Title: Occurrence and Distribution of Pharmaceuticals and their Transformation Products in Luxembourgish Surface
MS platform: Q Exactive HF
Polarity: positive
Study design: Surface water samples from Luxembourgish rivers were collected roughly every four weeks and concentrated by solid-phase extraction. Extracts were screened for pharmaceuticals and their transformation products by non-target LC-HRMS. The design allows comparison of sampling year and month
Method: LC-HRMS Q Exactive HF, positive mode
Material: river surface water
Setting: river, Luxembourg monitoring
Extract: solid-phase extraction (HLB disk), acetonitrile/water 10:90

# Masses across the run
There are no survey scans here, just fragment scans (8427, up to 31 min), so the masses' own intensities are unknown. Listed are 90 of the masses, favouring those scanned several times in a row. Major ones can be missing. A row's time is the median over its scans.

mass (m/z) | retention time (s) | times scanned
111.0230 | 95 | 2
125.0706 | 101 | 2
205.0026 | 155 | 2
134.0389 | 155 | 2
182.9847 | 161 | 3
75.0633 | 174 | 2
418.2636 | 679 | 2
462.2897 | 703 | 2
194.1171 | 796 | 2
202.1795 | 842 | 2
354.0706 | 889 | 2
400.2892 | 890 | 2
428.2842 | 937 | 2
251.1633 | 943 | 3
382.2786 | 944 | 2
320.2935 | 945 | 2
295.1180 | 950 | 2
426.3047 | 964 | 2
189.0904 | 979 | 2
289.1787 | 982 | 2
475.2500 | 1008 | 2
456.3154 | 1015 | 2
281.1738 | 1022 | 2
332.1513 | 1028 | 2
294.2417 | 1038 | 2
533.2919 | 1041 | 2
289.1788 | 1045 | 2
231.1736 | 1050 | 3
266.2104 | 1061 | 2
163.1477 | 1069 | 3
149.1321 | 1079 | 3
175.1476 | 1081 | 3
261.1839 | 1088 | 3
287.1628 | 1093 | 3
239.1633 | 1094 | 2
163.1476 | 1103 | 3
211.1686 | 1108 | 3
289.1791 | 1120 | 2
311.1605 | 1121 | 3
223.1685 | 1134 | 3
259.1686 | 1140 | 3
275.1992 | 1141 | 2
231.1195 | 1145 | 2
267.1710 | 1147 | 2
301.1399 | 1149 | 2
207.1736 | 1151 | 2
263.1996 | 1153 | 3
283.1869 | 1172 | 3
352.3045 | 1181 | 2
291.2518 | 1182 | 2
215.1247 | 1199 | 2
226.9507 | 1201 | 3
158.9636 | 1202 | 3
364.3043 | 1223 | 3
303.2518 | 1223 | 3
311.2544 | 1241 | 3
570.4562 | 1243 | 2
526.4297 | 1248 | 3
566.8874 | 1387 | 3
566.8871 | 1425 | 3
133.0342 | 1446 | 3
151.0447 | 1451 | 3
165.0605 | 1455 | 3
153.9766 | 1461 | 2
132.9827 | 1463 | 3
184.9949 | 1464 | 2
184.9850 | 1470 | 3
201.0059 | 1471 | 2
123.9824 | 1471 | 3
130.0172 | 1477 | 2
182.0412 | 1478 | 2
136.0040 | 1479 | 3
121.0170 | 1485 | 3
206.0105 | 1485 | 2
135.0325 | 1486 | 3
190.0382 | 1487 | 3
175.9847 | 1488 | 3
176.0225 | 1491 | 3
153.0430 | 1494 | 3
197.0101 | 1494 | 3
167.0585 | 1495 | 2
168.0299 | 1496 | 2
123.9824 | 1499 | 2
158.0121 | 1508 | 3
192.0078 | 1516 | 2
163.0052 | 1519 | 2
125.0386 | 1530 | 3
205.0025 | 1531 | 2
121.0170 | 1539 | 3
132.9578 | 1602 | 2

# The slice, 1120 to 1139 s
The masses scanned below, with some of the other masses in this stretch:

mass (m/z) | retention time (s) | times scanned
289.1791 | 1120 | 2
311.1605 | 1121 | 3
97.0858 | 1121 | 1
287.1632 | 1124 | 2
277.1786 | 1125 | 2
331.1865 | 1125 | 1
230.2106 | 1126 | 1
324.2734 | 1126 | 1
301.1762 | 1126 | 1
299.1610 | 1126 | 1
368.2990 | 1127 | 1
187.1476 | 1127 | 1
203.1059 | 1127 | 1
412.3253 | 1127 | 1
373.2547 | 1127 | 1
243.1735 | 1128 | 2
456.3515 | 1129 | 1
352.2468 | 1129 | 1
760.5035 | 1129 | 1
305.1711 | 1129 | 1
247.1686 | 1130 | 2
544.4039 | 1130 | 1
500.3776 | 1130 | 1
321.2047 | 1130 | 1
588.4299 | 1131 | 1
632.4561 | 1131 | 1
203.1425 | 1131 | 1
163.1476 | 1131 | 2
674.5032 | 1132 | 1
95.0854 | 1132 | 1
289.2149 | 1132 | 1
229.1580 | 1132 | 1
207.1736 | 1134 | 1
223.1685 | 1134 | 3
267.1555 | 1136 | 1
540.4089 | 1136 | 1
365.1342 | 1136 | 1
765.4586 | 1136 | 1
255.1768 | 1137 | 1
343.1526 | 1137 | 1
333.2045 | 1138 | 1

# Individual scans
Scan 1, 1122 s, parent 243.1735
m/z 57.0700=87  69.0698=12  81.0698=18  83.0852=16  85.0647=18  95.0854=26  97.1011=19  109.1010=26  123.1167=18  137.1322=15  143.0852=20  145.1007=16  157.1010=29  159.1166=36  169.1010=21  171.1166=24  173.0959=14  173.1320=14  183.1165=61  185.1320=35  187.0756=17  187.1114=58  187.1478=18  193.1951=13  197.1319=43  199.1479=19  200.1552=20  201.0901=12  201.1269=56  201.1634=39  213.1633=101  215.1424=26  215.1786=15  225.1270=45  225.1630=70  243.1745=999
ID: Ion formula C17H23O+; adduct and structure open. Estimated probability 1.00.
Fragment ions:
57.0700 C4H9+
69.0698 C5H9+
81.0698 C6H9+
83.0852 C6H11+
85.0647 C5H9O+
95.0854 C7H11+
97.1011 C7H13+
109.1010 C8H13+
123.1167 C9H15+
137.1322 C10H17+
143.0852 C11H11+
145.1007 C11H13+ loss of C6H10O
157.1010 C12H13+ loss of C5H10O
159.1166 C12H15+ loss of C5H8O
169.1010 C13H13+ loss of C4H10O
171.1166 C13H15+ loss of C4H8O
173.0959 C12H13O+ loss of C5H10
173.1320 C13H17+ loss of C4H6O
183.1165 C14H15+ loss of C3H8O
185.1320 C14H17+ loss of C3H6O
187.1114 C13H15O+ loss of C4H8
187.1478 C14H19+ loss of C3H4O
197.1319 C15H17+ loss of C2H6O
199.1479 C15H19+ loss of C2H4O
200.1552 C15H20+•
201.1269 C14H17O+ loss of C3H6
201.1634 C15H21+ loss of C2H2O
213.1633 C16H21+ loss of CH2O
215.1424 C15H19O+ loss of C2H4
215.1786 C16H23+ loss of CO
225.1630 C17H21+ loss of H2O
243.1745 C17H23O+ (precursor)

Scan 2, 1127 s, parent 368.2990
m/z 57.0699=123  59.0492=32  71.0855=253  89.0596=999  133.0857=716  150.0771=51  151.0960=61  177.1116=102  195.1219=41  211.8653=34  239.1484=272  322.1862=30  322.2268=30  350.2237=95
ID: [M+NH4]+ of C18H38O6; best candidate, uncertain: 3,6,9,12,15-Pentaoxatricosan-1-ol, CCCCCCCCOCCOCCOCCOCCOCCO. Estimated probability 0.69.
Fragment ions:
57.0699 C4H9+
71.0855 C5H11+
89.0596 C4H9O2+
133.0857 C6H13O3+
151.0960 C6H15O4+
177.1116 C8H17O4+
195.1219 C8H19O5+
239.1484 C10H23O6+
Ranked candidates for C18H38O6 [M+NH4]+:
3,6,9,12,15-Pentaoxatricosan-1-ol, CCCCCCCCOCCOCCOCCOCCOCCO, p=69%
something else, p=31%

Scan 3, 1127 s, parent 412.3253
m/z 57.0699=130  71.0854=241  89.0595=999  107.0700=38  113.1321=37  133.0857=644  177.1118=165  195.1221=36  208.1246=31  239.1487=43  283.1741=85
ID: C20H46NO7+; most likely C20H42O7 as [M+NH4]+. No structure assigned. Estimated probability 0.99. Likely class: Organooxygen compounds.
Fragment ions:
57.0699 C4H9+
71.0854 C5H11+
89.0595 C4H9O2+
133.0857 C6H13O3+
177.1118 C8H17O4+
239.1487 C10H23O6+
283.1741 C12H27O7+
Ranked candidates for C20H42O7 [M+NH4]+:
CCCCCCCCOCCOCCOCCOCCOCCOCCO, p=47%
CCCCC(CC)COCCOCCOCCOCCOCCOCCO, p=4%
something else, p=49%

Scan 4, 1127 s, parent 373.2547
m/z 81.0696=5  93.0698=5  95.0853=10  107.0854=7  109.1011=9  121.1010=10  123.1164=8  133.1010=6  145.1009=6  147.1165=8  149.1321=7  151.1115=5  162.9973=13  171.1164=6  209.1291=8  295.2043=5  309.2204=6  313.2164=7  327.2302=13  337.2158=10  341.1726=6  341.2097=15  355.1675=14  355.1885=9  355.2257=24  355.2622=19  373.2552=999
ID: Comes out with scan 2, and together they fit one molecule, C18H38O6, as [M+NH4]+ there and [M+Na]+ here. The ion is then C18H38NaO6+.

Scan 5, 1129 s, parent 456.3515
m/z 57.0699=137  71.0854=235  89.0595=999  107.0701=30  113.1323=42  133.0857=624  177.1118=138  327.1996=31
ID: C22H50NO8+; most likely C22H46O8 as [M+NH4]+. No structure assigned. Estimated probability 1.00.
Fragment ions:
57.0699 C4H9+
71.0854 C5H11+
89.0595 C4H9O2+
113.1323 C8H17+
133.0857 C6H13O3+
177.1118 C8H17O4+
Ranked candidates for C22H46O8 [M+NH4]+:
CCCCCCCCOCCOCCOCCOCCOCCOCCOCCO, p=47%
CCCCC(CC)COCCOCCOCCOCCOCCOCCOCCO, p=9%
something else, p=44%

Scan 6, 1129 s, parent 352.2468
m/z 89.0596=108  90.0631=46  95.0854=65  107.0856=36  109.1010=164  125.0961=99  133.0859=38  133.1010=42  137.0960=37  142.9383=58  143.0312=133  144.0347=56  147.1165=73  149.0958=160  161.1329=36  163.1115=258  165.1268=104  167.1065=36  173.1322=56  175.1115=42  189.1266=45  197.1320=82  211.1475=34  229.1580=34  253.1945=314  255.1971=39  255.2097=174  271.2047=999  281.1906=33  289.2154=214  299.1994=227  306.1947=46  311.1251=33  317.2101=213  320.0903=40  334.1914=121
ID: C20H34NO4+; most likely C20H30O4 as [M+NH4]+. No structure assigned. Estimated probability 0.97.
Fragment ions:
95.0854 C7H11+
109.1010 C8H13+
125.0961 C8H13O+
133.1010 C10H13+
147.1165 C11H15+
149.0958 C10H13O+
163.1115 C11H15O+
165.1268 C11H17O+
173.1322 C13H17+
175.1115 C12H15O+
189.1266 C13H17O+
253.1945 C19H25+
255.2097 C19H27+
271.2047 C19H27O+
289.2154 C19H29O2+ loss of CH5NO2
299.1994 C20H27O2+ loss of 2 H2O + NH3
317.2101 C20H29O3+ loss of H2O + NH3

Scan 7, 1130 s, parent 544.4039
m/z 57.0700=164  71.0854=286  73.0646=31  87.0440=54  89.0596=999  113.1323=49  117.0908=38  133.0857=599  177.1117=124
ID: [M+NH4]+ of C26H54O10; best candidate, uncertain: CCCCCCCCOCCOCCOCCOCCOCCOCCOCCOCCOCCO. Estimated probability 0.57.
Fragment ions:
57.0700 C4H9+
71.0854 C5H11+
87.0440 C4H7O2+
89.0596 C4H9O2+
113.1323 C8H17+
133.0857 C6H13O3+
177.1117 C8H17O4+
Ranked candidates for C26H54O10 [M+NH4]+:
CCCCCCCCOCCOCCOCCOCCOCCOCCOCCOCCOCCO, p=57%
CCCCC(CC)COCCOCCOCCOCCOCCOCCOCCOCCOCCO, p=7%
something else, p=36%

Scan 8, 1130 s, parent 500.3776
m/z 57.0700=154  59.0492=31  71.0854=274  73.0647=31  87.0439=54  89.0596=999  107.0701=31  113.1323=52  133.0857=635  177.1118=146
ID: [M+NH4]+ of C24H50O9; best candidate, uncertain: CCCCCCCCOCCOCCOCCOCCOCCOCCOCCOCCO. Estimated probability 0.65.
Fragment ions:
57.0700 C4H9+
71.0854 C5H11+
87.0439 C4H7O2+
89.0596 C4H9O2+
113.1323 C8H17+
133.0857 C6H13O3+
177.1118 C8H17O4+
Ranked candidates for C24H50O9 [M+NH4]+:
CCCCCCCCOCCOCCOCCOCCOCCOCCOCCOCCO, p=65%
something else, p=35%

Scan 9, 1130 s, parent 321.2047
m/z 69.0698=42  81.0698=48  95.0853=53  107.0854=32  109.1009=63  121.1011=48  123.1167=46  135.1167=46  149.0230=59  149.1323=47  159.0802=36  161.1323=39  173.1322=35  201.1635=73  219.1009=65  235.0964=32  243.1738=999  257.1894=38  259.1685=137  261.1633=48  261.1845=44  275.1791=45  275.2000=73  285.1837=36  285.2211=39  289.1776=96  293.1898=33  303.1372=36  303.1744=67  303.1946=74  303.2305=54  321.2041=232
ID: C19H29O4+; most likely C19H28O4 as [M+H]+. No structure assigned. Estimated probability 0.85.
Fragment ions:
69.0698 C5H9+
81.0698 C6H9+
95.0853 C7H11+
109.1009 C8H13+
121.1011 C9H13+
123.1167 C9H15+
135.1167 C10H15+
149.0230 C8H5O3+
149.1323 C11H17+
201.1635 C15H21+
219.1009 C13H15O3+
243.1738 C17H23O+ loss of C2H6O3
259.1685 C17H23O2+ loss of C2H6O2
261.1845 C17H25O2+ loss of C2H4O2
275.2000 C18H27O2+ loss of CH2O2
289.1776 C18H25O3+ loss of CH4O
303.1946 C19H27O3+ loss of H2O
321.2041 C19H29O4+ (precursor)

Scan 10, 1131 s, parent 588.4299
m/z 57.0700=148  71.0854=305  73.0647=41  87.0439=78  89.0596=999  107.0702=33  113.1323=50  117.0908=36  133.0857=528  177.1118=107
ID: [M+NH4]+ of C28H58O11; best candidate, uncertain: CCCCCCCCOCCOCCOCCOCCOCCOCCOCCOCCOCCOCCO. Estimated probability 0.50.
Fragment ions:
57.0700 C4H9+
71.0854 C5H11+
73.0647 C4H9O+
87.0439 C4H7O2+
89.0596 C4H9O2+
113.1323 C8H17+
133.0857 C6H13O3+
177.1118 C8H17O4+
Ranked candidates for C28H58O11 [M+NH4]+:
CCCCCCCCOCCOCCOCCOCCOCCOCCOCCOCCOCCOCCO, p=50%
CCCCC(CC)COCCOCCOCCOCCOCCOCCOCCOCCOCCOCCO, p=6%
something else, p=44%

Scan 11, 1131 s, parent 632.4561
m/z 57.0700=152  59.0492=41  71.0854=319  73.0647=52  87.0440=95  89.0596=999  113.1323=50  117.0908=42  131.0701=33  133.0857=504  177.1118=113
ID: C30H66NO12+; most likely C30H62O12 as [M+NH4]+. No structure assigned. Estimated probability 0.98.
Fragment ions:
57.0700 C4H9+
59.0492 C3H7O+
71.0854 C5H11+
73.0647 C4H9O+
87.0440 C4H7O2+
89.0596 C4H9O2+
113.1323 C8H17+
117.0908 C6H13O2+
133.0857 C6H13O3+
177.1118 C8H17O4+
Ranked candidates for C30H62O12 [M+NH4]+:
CCCCCCCCOCCOCCOCCOCCOCCOCCOCCOCCOCCOCCOCCO, p=43%
something else, p=57%

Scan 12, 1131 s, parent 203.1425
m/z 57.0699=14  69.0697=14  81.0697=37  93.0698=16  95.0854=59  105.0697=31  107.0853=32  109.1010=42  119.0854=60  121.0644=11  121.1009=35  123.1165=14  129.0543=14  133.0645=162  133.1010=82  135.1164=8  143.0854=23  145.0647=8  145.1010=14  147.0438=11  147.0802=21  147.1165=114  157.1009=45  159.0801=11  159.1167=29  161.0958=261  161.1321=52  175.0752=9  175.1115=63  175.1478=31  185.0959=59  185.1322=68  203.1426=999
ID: Ion formula C14H19O+; adduct and structure open. Estimated probability 1.00.
Fragment ions:
57.0699 C4H9+
69.0697 C5H9+
81.0697 C6H9+
93.0698 C7H9+
95.0854 C7H11+
105.0697 C8H9+ loss of C6H10O
107.0853 C8H11+ loss of C6H8O
109.1010 C8H13+ loss of C6H6O
119.0854 C9H11+ loss of C5H8O
121.0644 C8H9O+ loss of C6H10
121.1009 C9H13+ loss of C5H6O
123.1165 C9H15+ loss of C5H4O
133.0645 C9H9O+ loss of C5H10
133.1010 C10H13+ loss of C4H6O
143.0854 C11H11+ loss of C3H8O
145.1010 C11H13+ loss of C3H6O
147.0802 C10H11O+ loss of C4H8
147.1165 C11H15+ loss of C3H4O
157.1009 C12H13+ loss of C2H6O
159.0801 C11H11O+ loss of C3H8
159.1167 C12H15+ loss of C2H4O
161.0958 C11H13O+ loss of C3H6
161.1321 C12H17+ loss of C2H2O
175.1115 C12H15O+ loss of C2H4
175.1478 C13H19+ loss of CO
185.1322 C14H17+ loss of H2O
203.1426 C14H19O+ (precursor)

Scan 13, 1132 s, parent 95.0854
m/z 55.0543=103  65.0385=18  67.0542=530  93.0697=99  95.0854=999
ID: Ion formula C7H11+; adduct and structure open. May be an in-source fragment. Estimated probability 1.00.
Fragment ions:
55.0543 C4H7+ loss of C3H4
67.0542 C5H7+ loss of C2H4
95.0854 C7H11+ (precursor)

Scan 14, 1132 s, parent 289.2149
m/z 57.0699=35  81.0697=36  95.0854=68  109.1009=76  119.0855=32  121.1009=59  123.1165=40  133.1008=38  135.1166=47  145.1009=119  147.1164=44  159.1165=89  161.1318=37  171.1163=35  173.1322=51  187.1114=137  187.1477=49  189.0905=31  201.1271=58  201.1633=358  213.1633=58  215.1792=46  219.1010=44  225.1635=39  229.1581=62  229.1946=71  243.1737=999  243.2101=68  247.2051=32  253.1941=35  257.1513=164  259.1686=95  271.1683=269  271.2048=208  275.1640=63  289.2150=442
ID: Ion formula C19H29O2+; adduct and structure open. Estimated probability 1.00.
Fragment ions:
95.0854 C7H11+
109.1009 C8H13+
121.1009 C9H13+
135.1166 C10H15+
145.1009 C11H13+
147.1164 C11H15+
159.1165 C12H15+
173.1322 C13H17+
187.1114 C13H15O+
187.1477 C14H19+
201.1271 C14H17O+ loss of C5H12O
201.1633 C15H21+ loss of C4H8O2
213.1633 C16H21+ loss of C3H8O2
215.1792 C16H23+ loss of C3H6O2
229.1581 C16H21O+ loss of C3H8O
229.1946 C17H25+ loss of C2H4O2
243.1737 C17H23O+ loss of C2H6O
243.2101 C18H27+ loss of CH2O2
259.1686 C17H23O2+ loss of C2H6
271.2048 C19H27O+ loss of H2O
289.2150 C19H29O2+ (precursor)

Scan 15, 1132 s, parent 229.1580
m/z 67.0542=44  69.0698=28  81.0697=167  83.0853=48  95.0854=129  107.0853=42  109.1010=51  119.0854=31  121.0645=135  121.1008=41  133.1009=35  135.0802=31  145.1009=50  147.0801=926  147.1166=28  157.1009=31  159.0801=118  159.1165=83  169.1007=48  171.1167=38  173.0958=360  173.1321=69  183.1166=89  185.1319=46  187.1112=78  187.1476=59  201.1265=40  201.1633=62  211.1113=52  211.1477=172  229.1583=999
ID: Ion formula C16H21O+; adduct and structure open. Estimated probability 1.00.
Fragment ions:
67.0542 C5H7+
81.0697 C6H9+
83.0853 C6H11+
95.0854 C7H11+
107.0853 C8H11+
109.1010 C8H13+
121.0645 C8H9O+
121.1008 C9H13+
145.1009 C11H13+ loss of C5H8O
147.0801 C10H11O+ loss of C6H10
159.0801 C11H11O+ loss of C5H10
159.1165 C12H15+ loss of C4H6O
169.1007 C13H13+ loss of C3H8O
171.1167 C13H15+ loss of C3H6O
173.0958 C12H13O+ loss of C4H8
173.1321 C13H17+ loss of C3H4O
183.1166 C14H15+ loss of C2H6O
185.1319 C14H17+ loss of C2H4O
187.1112 C13H15O+ loss of C3H6
187.1476 C14H19+ loss of C2H2O
201.1265 C14H17O+ loss of C2H4
201.1633 C15H21+ loss of CO
211.1477 C16H19+ loss of H2O
229.1583 C16H21O+ (precursor)

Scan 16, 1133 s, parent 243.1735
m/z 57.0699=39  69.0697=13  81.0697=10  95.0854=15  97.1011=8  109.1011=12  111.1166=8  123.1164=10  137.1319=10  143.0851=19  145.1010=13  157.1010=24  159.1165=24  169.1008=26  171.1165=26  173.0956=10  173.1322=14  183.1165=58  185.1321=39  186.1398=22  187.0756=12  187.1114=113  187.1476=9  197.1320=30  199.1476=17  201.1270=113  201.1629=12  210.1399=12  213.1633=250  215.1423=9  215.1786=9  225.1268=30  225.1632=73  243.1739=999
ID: Ion formula C17H23O+; adduct and structure open. Estimated probability 1.00.
Fragment ions:
57.0699 C4H9+
69.0697 C5H9+
81.0697 C6H9+
95.0854 C7H11+
109.1011 C8H13+
143.0851 C11H11+
145.1010 C11H13+ loss of C6H10O
157.1010 C12H13+ loss of C5H10O
159.1165 C12H15+ loss of C5H8O
169.1008 C13H13+ loss of C4H10O
171.1165 C13H15+ loss of C4H8O
173.0956 C12H13O+ loss of C5H10
173.1322 C13H17+ loss of C4H6O
183.1165 C14H15+ loss of C3H8O
185.1321 C14H17+ loss of C3H6O
187.1114 C13H15O+ loss of C4H8
197.1320 C15H17+ loss of C2H6O
199.1476 C15H19+ loss of C2H4O
201.1270 C14H17O+ loss of C3H6
201.1629 C15H21+ loss of C2H2O
213.1633 C16H21+ loss of CH2O
225.1632 C17H21+ loss of H2O
243.1739 C17H23O+ (precursor)

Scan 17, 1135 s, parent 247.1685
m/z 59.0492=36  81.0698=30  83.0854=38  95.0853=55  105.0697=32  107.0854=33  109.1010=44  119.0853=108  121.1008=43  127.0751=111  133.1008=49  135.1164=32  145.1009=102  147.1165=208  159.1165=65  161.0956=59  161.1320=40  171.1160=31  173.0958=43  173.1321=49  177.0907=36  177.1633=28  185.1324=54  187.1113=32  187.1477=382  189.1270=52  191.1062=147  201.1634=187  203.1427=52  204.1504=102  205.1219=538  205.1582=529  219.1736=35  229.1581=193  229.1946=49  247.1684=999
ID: Ion formula C16H23O2+; adduct and structure open. Estimated probability 0.99.
Fragment ions:
59.0492 C3H7O+
81.0698 C6H9+
83.0854 C6H11+
95.0853 C7H11+
105.0697 C8H9+
107.0854 C8H11+
109.1010 C8H13+
119.0853 C9H11+
121.1008 C9H13+
127.0751 C7H11O2+
133.1008 C10H13+
135.1164 C10H15+
145.1009 C11H13+
147.1165 C11H15+
159.1165 C12H15+ loss of C4H8O2
161.0956 C11H13O+ loss of C5H10O
161.1320 C12H17+ loss of C4H6O2
171.1160 C13H15+ loss of C3H8O2
173.0958 C12H13O+ loss of C4H10O
173.1321 C13H17+ loss of C3H6O2
177.0907 C11H13O2+ loss of C5H10
177.1633 C13H21+ loss of C3H2O2
185.1324 C14H17+ loss of C2H6O2
187.1113 C13H15O+ loss of C3H8O
187.1477 C14H19+ loss of C2H4O2
189.1270 C13H17O+ loss of C3H6O
191.1062 C12H15O2+ loss of C4H8
201.1634 C15H21+ loss of CH2O2
203.1427 C14H19O+ loss of C2H4O
204.1504 C14H20O+•
205.1219 C13H17O2+ loss of C3H6
205.1582 C14H21O+ loss of C2H2O
219.1736 C15H23O+ loss of CO
229.1581 C16H21O+ loss of H2O
247.1684 C16H23O2+ (precursor)

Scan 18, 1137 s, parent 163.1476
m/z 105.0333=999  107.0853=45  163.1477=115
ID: Best ion formula, uncertain: C12H19+. Some main peaks are unassigned, so the spectrum may be mixed.

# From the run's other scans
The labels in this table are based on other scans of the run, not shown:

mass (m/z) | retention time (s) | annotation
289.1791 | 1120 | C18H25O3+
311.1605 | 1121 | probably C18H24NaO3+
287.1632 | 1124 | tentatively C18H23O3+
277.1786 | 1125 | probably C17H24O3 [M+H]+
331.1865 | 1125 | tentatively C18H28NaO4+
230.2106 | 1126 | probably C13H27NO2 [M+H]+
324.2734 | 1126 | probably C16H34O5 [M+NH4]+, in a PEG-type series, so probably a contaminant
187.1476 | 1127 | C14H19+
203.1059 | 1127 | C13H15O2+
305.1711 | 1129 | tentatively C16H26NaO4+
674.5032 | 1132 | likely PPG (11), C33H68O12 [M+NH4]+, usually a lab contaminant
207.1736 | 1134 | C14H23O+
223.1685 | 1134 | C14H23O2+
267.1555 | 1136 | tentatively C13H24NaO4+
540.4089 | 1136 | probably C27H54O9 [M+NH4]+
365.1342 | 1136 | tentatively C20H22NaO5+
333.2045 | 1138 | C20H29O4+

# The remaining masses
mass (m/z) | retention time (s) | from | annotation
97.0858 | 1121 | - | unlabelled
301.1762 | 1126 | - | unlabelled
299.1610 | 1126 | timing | probably [M+Na]+ of the molecule that gives 277.1786 (C17H24O3)
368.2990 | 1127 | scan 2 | tentatively 3,6,9,12,15-Pentaoxatricosan-1-ol, C18H38O6 [M+NH4]+, usually a lab contaminant
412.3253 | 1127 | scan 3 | probably C20H42O7 [M+NH4]+, in a PEG-type series, so probably a contaminant
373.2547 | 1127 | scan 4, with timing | probably [M+Na]+ of the molecule that gives 368.2990 (tentatively 3,6,9,12,15-Pentaoxatricosan-1-ol), usually a lab contaminant
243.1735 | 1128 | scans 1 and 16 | C17H23O+
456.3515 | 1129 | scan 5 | probably C22H46O8 [M+NH4]+, in a PEG-type series, so probably a contaminant
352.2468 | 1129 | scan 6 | probably C20H30O4 [M+NH4]+
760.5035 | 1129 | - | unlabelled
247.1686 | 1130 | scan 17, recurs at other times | C16H23O2+ (perhaps background, or a peak's tail)
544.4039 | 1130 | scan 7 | tentatively CCCCCCCCOCCOCCOCCOCCOCCOCCOCCOCCOCCO, C26H54O10 [M+NH4]+, usually a lab contaminant
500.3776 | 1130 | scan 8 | tentatively CCCCCCCCOCCOCCOCCOCCOCCOCCOCCOCCO, C24H50O9 [M+NH4]+, usually a lab contaminant
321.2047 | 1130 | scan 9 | probably C19H28O4 [M+H]+
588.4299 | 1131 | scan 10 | tentatively CCCCCCCCOCCOCCOCCOCCOCCOCCOCCOCCOCCOCCO, C28H58O11 [M+NH4]+, usually a lab contaminant
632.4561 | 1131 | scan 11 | probably C30H62O12 [M+NH4]+, in a PEG-type series, so probably a contaminant
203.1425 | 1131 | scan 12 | C14H19O+
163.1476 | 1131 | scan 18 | tentatively C12H19+ (the spectrum may be mixed)
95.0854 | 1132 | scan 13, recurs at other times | C7H11+ (perhaps background, or a peak's tail)
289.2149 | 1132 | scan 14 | C19H29O2+
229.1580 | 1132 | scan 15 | C16H21O+
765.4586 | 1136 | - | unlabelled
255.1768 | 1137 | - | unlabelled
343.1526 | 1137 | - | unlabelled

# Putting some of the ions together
- At 1125 s, 2 masses probably come from one molecule, C17H24O3: 277.1786 [M+H]+ and 299.1610 [M+Na]+.
- At 1127 s, 2 masses probably come from one molecule, tentatively 3,6,9,12,15-Pentaoxatricosan-1-ol (C18H38O6), usually a lab contaminant: 368.2990 [M+NH4]+ and 373.2547 [M+Na]+.